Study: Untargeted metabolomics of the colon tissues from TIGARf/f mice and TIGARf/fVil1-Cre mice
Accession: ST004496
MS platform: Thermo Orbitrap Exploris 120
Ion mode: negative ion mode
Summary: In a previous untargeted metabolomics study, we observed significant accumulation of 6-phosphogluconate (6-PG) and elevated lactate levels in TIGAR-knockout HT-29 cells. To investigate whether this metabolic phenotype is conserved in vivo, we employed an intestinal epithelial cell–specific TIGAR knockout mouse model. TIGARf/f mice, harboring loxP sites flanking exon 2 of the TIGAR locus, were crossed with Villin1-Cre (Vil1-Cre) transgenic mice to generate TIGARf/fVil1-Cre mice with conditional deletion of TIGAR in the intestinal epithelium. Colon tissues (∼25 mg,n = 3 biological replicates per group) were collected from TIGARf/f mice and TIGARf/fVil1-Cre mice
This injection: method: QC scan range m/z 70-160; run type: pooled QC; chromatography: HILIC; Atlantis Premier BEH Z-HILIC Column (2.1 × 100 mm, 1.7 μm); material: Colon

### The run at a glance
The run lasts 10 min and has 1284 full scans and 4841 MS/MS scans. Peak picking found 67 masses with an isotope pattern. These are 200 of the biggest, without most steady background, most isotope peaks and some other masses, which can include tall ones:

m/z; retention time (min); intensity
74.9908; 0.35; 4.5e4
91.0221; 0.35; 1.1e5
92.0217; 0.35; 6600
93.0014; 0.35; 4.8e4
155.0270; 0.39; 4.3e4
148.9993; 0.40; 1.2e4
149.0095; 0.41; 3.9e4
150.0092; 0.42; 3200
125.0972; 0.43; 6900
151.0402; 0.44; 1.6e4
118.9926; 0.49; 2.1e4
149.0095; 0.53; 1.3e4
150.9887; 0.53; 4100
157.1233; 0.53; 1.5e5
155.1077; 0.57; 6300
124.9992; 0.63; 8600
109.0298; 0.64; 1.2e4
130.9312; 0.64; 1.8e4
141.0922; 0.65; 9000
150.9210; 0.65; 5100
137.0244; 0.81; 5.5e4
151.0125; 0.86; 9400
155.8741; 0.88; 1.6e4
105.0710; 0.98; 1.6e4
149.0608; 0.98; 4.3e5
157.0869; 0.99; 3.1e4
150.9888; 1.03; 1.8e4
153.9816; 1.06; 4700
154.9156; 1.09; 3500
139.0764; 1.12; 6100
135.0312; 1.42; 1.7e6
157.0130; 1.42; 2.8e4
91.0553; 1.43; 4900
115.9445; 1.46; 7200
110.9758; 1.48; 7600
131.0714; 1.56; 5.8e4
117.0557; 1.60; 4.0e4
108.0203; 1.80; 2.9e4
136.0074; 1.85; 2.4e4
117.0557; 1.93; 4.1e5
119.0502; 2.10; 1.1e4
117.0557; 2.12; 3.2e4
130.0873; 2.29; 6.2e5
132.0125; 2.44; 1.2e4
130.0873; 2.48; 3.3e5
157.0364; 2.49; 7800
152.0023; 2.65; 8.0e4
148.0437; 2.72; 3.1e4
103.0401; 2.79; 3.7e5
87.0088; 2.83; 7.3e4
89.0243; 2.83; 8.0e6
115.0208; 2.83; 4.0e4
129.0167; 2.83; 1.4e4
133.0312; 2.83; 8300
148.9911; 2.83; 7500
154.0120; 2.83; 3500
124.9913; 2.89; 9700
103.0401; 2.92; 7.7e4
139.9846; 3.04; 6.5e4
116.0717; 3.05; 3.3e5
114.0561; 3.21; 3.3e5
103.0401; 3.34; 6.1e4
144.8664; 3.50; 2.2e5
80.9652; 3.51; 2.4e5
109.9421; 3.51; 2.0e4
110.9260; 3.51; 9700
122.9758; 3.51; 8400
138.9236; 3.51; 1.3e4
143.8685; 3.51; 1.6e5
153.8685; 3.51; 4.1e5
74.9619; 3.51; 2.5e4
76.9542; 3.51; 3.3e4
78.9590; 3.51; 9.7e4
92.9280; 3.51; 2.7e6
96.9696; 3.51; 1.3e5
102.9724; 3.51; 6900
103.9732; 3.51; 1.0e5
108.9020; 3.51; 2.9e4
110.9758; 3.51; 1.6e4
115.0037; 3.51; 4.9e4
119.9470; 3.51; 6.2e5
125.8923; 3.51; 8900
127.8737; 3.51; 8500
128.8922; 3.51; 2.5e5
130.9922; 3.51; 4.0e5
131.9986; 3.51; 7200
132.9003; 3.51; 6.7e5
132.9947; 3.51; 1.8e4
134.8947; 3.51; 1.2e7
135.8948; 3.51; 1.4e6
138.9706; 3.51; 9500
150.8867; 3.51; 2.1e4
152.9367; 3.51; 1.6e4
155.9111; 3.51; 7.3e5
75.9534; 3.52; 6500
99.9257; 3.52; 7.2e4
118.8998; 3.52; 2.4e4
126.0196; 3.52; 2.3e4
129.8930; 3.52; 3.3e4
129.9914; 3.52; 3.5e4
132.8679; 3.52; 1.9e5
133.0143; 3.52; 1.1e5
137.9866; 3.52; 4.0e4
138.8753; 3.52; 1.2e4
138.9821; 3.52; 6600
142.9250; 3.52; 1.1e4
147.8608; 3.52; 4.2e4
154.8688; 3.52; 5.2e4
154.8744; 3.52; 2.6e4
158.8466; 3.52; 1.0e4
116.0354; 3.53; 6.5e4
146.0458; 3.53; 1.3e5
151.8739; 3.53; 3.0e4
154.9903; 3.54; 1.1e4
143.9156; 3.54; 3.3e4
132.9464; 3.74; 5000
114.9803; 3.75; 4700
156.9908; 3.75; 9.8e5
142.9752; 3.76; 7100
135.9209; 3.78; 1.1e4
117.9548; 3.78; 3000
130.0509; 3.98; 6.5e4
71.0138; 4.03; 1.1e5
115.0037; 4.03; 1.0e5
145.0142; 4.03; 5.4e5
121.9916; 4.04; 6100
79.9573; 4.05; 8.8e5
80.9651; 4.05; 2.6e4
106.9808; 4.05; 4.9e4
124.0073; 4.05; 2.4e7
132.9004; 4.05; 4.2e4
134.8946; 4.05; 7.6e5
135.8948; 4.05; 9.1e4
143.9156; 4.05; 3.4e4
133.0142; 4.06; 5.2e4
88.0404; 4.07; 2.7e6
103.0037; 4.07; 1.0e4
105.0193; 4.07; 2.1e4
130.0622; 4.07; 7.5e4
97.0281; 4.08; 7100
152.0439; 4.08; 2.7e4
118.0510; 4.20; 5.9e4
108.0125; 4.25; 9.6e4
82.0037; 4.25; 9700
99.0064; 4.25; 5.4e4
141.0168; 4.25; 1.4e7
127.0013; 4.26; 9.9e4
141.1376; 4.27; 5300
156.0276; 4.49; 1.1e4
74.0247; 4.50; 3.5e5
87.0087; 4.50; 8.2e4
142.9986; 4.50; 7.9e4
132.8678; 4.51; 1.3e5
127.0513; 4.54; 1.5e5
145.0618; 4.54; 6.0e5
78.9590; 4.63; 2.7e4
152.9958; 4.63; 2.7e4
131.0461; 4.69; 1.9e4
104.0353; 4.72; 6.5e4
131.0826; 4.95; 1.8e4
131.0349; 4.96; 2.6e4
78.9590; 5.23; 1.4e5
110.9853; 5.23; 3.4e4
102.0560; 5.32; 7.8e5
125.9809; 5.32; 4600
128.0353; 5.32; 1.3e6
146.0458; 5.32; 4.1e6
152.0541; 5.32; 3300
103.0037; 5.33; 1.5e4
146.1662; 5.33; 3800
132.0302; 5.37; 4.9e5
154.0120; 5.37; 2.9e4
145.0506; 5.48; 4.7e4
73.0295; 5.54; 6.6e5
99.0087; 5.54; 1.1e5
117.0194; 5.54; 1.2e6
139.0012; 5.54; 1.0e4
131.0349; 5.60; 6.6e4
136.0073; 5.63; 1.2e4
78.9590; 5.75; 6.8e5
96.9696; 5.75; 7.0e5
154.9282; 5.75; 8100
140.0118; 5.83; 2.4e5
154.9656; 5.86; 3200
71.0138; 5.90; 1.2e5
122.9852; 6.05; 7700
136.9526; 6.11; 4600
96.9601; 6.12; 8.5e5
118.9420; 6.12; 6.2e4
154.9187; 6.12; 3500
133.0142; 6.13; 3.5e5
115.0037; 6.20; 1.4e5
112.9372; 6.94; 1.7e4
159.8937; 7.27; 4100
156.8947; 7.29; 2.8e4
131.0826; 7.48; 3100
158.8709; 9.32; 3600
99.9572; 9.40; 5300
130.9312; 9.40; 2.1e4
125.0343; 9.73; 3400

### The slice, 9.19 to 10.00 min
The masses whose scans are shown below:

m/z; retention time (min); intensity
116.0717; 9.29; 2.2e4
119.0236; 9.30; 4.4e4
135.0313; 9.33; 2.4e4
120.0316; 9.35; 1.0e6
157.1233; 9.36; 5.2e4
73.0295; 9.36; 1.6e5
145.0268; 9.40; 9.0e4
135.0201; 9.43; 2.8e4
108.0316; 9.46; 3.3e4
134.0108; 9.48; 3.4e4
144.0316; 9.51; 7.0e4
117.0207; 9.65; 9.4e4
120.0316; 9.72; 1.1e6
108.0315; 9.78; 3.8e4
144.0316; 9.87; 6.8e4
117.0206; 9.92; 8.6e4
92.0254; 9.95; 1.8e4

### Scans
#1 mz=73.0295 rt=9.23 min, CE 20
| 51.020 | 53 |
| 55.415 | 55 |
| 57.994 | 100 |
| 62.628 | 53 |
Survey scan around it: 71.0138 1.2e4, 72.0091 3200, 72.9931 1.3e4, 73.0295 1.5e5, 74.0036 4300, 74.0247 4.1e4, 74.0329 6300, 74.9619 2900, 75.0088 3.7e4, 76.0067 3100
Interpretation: Composition C3H5O2-; not identified further. May be an in-source fragment. Much of the strong signal is not assigned to this ion.

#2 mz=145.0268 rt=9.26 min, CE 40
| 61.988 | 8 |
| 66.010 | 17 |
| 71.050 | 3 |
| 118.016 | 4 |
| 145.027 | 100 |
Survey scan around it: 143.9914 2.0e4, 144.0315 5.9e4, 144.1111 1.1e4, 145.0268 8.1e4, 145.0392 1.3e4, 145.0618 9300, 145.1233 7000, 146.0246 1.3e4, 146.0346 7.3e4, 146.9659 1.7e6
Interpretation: Composition C5HN6-; not identified further.

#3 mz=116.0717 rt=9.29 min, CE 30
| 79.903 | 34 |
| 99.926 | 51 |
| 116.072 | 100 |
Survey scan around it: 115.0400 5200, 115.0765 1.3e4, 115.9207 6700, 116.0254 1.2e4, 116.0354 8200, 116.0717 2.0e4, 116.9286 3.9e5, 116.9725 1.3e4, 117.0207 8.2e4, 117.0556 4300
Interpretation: Best ion formula, uncertain: C5H10NO2-. A better scan would help confirm this. The spectrum may be mixed.

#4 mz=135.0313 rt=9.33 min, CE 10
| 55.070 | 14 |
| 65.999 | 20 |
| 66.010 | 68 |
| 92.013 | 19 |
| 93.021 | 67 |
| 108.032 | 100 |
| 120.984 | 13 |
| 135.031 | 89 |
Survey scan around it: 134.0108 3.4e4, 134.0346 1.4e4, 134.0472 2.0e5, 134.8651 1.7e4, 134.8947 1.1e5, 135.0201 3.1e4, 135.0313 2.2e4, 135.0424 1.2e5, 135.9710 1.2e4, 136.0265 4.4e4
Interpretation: Composition C5H3N4O-; not identified further. (p = 1.00) The spectrum may be mixed.
Annotated peaks: 65.999 = C3NO- (loss of C2H3N3); 135.031 = precursor

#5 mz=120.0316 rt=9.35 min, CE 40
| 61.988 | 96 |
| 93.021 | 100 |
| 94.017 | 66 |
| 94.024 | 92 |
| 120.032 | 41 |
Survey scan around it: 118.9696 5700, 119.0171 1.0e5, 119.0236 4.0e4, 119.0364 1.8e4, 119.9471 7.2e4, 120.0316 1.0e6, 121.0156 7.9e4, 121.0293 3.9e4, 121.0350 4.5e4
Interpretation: Best ion formula, uncertain: C4H2N5-.

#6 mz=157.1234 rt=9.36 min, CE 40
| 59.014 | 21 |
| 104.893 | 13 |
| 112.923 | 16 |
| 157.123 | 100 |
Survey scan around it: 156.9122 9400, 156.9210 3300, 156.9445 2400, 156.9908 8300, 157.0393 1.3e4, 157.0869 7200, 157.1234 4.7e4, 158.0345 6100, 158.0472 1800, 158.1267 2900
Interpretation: C9H17O2-; most likely C9H18O2 as [M-H]-. No structure assigned. The spectrum may be mixed.

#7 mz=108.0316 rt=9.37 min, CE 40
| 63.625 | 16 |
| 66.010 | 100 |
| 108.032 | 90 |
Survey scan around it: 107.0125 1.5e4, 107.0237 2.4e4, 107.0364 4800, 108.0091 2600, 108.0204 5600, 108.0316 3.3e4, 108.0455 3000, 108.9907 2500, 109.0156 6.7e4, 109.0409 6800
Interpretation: C3H2N5-; most likely C3H3N5 as [M-H]-. No structure assigned. A better scan would help confirm this. (p = 0.89).
Chance of each structure for C3H3N5 [M-H]-: 1,2-dicyanoguanidine, N#CN=C(N)NC#N: 0.44; 2,4,6,7-tetrazabicyclo[3.1.1]hepta-1,4-dien-3-imine, N=c1nc2[nH]c(n1)[nH]2: 0.10; something else: 0.46

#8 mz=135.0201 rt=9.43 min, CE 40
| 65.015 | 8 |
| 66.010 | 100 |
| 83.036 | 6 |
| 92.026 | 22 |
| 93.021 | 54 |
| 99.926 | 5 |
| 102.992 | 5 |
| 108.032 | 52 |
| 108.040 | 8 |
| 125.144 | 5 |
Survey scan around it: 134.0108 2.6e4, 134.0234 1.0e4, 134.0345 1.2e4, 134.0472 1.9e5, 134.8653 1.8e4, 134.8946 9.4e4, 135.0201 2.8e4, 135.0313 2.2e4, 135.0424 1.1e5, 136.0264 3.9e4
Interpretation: Best ion formula, uncertain: C6H3N2O2-. The spectrum may be mixed.

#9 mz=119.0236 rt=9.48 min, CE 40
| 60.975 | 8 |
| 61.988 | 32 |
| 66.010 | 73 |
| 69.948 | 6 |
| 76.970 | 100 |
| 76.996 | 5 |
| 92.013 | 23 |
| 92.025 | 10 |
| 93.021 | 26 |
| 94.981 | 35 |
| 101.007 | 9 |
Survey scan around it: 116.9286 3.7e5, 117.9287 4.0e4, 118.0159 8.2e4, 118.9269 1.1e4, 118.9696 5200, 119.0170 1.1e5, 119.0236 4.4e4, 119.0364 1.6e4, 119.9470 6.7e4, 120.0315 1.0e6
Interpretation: No formula scored well. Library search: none. The spectrum may be mixed.

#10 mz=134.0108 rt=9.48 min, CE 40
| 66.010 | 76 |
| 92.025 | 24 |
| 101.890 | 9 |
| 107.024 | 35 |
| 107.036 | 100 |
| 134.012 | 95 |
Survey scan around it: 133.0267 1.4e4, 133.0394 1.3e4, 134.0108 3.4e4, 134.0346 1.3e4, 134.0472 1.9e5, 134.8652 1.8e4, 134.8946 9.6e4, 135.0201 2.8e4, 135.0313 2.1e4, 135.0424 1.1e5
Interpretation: No formula scored well. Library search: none. The spectrum may be mixed.

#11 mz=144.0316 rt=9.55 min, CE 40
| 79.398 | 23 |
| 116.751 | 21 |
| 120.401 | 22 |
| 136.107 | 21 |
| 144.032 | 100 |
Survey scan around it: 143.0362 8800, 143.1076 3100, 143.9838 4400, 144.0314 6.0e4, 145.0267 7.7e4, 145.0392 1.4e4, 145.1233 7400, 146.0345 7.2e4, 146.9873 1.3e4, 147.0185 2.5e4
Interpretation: Composition C6H2N5-; not identified further. A better scan would help confirm this.

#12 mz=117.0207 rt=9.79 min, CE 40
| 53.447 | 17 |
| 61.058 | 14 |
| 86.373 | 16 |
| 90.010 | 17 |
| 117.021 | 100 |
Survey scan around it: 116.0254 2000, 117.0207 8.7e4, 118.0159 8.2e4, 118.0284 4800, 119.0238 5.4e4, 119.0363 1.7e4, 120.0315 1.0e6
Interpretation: Composition C5HN4-; not identified further. A better scan would help confirm this.

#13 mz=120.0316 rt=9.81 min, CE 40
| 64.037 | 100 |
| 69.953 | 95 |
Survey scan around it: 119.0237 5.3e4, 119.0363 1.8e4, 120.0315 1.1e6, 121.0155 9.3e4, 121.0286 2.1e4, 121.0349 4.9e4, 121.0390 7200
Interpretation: Composition C4H2N5-; not identified further. A better scan would help confirm this. Much of the strong signal is not assigned to this ion.

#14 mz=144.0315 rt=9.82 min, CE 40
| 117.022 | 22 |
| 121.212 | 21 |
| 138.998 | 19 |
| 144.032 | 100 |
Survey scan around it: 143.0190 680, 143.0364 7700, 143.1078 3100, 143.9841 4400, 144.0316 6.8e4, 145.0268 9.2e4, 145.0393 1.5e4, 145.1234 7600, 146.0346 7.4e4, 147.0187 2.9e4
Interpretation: Composition C6H2N5-; not identified further. A better scan would help confirm this.

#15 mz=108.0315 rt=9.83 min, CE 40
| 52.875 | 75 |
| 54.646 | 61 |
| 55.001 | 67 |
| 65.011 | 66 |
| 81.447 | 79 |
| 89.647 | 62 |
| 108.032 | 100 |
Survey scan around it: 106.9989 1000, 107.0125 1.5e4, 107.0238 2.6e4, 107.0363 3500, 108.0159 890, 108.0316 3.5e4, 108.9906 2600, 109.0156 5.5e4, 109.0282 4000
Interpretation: Composition C3H2N5-; not identified further. May be an in-source fragment. Much of the strong signal is not assigned to this ion.

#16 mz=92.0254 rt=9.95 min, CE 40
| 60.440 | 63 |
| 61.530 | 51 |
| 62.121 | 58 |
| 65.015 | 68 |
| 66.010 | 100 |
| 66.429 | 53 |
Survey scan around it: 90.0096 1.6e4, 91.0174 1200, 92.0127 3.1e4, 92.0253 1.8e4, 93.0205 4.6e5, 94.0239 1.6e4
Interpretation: C4H2N3-; most likely C4H3N3 as [M-H]-. No structure assigned. Much of the strong signal is not assigned to this ion. The spectrum may be mixed.

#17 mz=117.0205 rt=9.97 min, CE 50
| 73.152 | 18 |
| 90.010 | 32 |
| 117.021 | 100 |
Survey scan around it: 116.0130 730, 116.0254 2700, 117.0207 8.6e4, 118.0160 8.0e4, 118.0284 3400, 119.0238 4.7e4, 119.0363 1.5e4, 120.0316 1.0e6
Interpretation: C5HN4-; most likely C5H2N4 as [M-H]-. No structure assigned. A better scan would help confirm this. (p = 0.91).
Annotated peaks: 90.010 = C4N3- (loss of HCN); 117.021 = precursor
Chance of each structure for C5H2N4 [M-H]-: 1H-imidazole-4,5-dicarbonitrile, N#Cc1nc[nH]c1C#N: 0.18; something else: 0.82

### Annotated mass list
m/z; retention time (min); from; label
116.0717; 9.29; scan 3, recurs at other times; tentatively C5H10NO2- (the spectrum may be mixed) (perhaps background, or a peak's tail)
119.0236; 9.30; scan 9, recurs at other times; unlabelled (perhaps background, or a peak's tail)
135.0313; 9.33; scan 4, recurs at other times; C5H3N4O- (the spectrum may be mixed) (perhaps background, or a peak's tail)
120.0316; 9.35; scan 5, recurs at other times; tentatively C4H2N5- (perhaps background, or a peak's tail)
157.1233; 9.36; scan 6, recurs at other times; probably C9H18O2 [M-H]- (the spectrum may be mixed) (perhaps background, or a peak's tail)
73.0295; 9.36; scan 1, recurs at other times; probably C3H5O2- (the spectrum may be mixed) (perhaps background, or a peak's tail)
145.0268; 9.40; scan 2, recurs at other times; probably C5HN6- (perhaps background, or a peak's tail)
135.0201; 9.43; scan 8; tentatively C6H3N2O2- (the spectrum may be mixed)
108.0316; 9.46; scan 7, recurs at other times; probably C3H3N5 [M-H]- (perhaps background, or a peak's tail)
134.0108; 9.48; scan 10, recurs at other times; unlabelled (perhaps background, or a peak's tail)
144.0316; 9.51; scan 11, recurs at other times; probably C6H2N5- (perhaps background, or a peak's tail)
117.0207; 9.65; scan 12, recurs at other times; probably C5HN4- (perhaps background, or a peak's tail)
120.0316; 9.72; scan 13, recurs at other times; probably C4H2N5- (the spectrum may be mixed) (perhaps background, or a peak's tail)
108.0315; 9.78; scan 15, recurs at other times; probably C3H2N5- (the spectrum may be mixed) (perhaps background, or a peak's tail)
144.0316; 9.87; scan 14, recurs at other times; probably C6H2N5- (perhaps background, or a peak's tail)
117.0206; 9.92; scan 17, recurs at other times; probably C5H2N4 [M-H]- (perhaps background, or a peak's tail)
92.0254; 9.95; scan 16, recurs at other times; probably C4H3N3 [M-H]- (the spectrum may be mixed) (perhaps background, or a peak's tail)